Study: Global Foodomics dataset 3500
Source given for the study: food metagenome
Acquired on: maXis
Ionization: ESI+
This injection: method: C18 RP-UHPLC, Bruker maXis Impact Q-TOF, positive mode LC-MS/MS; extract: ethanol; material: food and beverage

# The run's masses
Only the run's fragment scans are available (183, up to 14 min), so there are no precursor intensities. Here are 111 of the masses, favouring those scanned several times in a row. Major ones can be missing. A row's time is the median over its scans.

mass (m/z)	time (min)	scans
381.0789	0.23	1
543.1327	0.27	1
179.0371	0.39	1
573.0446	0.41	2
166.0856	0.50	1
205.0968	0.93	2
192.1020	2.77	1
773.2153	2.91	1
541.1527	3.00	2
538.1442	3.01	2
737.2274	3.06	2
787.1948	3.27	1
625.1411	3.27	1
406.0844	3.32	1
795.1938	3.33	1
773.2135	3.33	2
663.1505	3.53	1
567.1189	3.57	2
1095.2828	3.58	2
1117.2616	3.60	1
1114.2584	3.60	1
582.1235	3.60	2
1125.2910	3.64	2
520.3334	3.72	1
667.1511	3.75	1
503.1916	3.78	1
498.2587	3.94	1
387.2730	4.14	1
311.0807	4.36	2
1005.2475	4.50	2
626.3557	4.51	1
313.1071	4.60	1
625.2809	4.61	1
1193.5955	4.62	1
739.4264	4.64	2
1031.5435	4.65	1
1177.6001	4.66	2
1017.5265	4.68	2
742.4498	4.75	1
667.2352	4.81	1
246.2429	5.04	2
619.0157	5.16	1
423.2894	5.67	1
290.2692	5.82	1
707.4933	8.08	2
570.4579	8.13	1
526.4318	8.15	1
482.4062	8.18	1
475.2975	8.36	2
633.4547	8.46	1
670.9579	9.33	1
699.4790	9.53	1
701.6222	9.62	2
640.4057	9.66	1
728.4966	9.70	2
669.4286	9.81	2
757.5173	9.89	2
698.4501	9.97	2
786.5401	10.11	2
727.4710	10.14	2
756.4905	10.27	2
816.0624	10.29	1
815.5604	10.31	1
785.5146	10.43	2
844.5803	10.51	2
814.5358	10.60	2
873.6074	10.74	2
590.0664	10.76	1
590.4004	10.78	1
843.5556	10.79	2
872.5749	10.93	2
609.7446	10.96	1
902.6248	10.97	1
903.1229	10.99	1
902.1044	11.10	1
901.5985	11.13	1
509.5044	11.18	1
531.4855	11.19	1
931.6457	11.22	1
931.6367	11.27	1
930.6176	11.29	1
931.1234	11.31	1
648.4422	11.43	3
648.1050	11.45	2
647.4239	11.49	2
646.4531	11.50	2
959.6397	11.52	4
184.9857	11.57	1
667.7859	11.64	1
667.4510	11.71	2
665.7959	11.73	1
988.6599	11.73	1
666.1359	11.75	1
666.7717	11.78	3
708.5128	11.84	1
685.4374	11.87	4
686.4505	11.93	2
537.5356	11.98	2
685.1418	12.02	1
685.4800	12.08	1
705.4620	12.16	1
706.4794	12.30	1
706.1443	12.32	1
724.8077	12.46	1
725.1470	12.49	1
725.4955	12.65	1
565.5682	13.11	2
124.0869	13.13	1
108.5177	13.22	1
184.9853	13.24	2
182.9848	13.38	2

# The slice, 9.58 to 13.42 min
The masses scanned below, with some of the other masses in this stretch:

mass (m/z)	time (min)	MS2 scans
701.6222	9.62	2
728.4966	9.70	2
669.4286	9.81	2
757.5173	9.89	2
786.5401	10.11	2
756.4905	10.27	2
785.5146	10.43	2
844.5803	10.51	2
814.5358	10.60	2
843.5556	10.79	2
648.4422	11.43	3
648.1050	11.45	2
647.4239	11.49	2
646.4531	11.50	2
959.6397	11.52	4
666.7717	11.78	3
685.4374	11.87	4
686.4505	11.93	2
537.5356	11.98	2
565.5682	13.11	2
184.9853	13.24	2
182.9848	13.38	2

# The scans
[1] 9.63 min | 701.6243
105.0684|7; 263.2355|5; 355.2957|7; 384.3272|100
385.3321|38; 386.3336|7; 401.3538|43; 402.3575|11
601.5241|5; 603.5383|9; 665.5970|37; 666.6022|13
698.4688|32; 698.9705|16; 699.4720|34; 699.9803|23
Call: Ion formula probably C44H81N2O4+.
Peak assignments:
- 263.2355 C18H31O+
- 355.2957 C20H39N2O3+
- 384.3272 C26H42NO+
- 401.3538 C26H45N2O+
- 665.5970 C44H77N2O2+
Possible structures for C44H80N2O4 [M+H]+ (probability):
- CCCCCCC(O)CCCCCCCCCCC(=O)NCc1cccc(CNC(=O)CCCCCCCCCCC(O)CCCCCC)c1 (0.15)
- CCCCCCC(O)CCCCCCCCCCC(=O)NCc1ccc(CNC(=O)CCCCCCCCCCC(O)CCCCCC)cc1 (0.09)
- CCCC(O)CCCCCCCCCCCCCC(=O)NCc1cccc(CNC(=O)CCCCCCCCCCCCCC(O)CCC)c1 (0.04)
- CCC(O)CCCCCCCCCCCCCCC(=O)NCc1cccc(CNC(=O)CCCCCCCCCCCCCCC(O)CC)c1 (0.03)
- CCCC(O)CCCCCCCCCCCCCC(=O)NCc1ccc(CNC(=O)CCCCCCCCCCCCCC(O)CCC)cc1 (0.03)
- not listed (0.66)

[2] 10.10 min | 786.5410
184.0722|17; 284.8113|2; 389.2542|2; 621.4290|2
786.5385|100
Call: Ion formula probably C46H77NO7P+. A better scan would help confirm this.
Peak assignments:
- 184.0722 C5H15NO4P+
- 786.5385 C46H77NO7P+ (precursor)

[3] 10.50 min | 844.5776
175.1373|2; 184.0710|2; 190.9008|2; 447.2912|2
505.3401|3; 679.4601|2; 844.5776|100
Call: Ion formula probably C47H84NNaO8P+.
Peak assignments:
- 505.3401 C28H51NaO4P+
- 679.4601 C38H66NO7P+•
- 844.5776 C47H84NNaO8P+ (precursor)

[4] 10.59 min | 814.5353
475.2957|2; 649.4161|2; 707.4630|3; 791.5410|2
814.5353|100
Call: The ion is C47H77NO8P+. Class: Glycerophospholipids. A better scan would help confirm this.
Peak assignments:
- 475.2957 C28H44O4P+
- 707.4630 C40H68O8P+
- 814.5353 C47H77NO8P+ (precursor)

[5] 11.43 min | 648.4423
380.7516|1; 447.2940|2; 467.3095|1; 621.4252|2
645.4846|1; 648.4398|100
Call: Ion formula probably C39H63NNaO3S+. A better scan would help confirm this.

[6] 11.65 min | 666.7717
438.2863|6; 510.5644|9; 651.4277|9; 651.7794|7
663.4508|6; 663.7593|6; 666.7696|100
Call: Reads as inorganic or metal-containing ion. A better scan would help confirm this.

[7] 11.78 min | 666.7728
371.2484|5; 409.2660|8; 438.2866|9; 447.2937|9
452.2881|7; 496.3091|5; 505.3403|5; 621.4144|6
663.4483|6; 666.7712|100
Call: Reads as inorganic or metal-containing ion. A better scan would help confirm this.

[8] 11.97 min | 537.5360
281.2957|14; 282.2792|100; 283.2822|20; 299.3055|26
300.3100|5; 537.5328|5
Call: [M+H]+ of C34H68N2O2; a weak lead is N-[2-(hexadecanoylamino)ethyl]hexadecanamide, CCCCCCCCCCCCCCCC(=O)NCCNC(=O)CCCCCCCCCCCCCCC or something close to it. Class: Fatty Acyls.
Peak assignments:
- 281.2957 C18H37N2+
- 282.2792 C18H36NO+
- 299.3055 C18H39N2O+
- 537.5328 C34H69N2O2+ (precursor)

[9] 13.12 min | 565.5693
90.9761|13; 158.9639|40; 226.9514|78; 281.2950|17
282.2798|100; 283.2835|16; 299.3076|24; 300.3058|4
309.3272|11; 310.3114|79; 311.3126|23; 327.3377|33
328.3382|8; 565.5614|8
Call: Likely N-[2-(hexadecanoylamino)ethyl]octadecanamide, CCCCCCCCCCCCCCCCCC(=O)NCCNC(=O)CCCCCCCCCCCCCCC or a close isomer (C36H72N2O2, [M+H]+). Class: Fatty Acyls. A better scan would help confirm this.
Peak assignments:
- 281.2950 C18H37N2+
- 282.2798 C18H36NO+
- 309.3272 C20H41N2+
- 310.3114 C20H40NO+
- 327.3377 C20H43N2O+
- 565.5614 C36H73N2O2+ (precursor)

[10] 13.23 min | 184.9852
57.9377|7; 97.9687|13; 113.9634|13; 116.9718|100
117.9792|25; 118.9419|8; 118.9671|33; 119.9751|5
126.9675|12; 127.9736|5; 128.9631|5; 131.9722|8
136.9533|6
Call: Reads as inorganic or metal-containing ion.

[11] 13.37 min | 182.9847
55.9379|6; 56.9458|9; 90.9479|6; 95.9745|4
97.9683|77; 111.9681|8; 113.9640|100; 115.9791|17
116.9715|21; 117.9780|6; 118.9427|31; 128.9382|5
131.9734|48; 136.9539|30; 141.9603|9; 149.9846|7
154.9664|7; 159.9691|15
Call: Reads as inorganic or metal-containing ion.

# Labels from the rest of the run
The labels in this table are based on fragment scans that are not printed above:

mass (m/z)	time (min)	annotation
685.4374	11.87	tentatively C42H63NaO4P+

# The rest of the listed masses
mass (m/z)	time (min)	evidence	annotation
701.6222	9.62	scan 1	tentatively C44H81N2O4+
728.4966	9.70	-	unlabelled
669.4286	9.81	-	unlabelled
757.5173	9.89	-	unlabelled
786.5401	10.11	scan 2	tentatively C46H77NO7P+
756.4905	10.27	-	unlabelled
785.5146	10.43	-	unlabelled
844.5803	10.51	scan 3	tentatively C47H84NNaO8P+
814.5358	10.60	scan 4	probably C47H77NO8P+
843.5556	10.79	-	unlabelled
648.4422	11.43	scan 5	tentatively C39H63NNaO3S+
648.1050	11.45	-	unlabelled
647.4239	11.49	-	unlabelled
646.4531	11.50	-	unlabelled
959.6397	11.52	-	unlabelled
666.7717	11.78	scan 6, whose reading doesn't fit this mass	unlabelled
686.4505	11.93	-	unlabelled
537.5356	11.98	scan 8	tentatively N-[2-(hexadecanoylamino)ethyl]hexadecanamide or an isomer, C34H68N2O2 [M+H]+, usually a lab contaminant
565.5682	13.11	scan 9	likely N-[2-(hexadecanoylamino)ethyl]octadecanamide or an isomer, C36H72N2O2 [M+H]+, usually a lab contaminant
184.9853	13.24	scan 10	probably an inorganic or metal-containing ion
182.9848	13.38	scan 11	probably an inorganic or metal-containing ion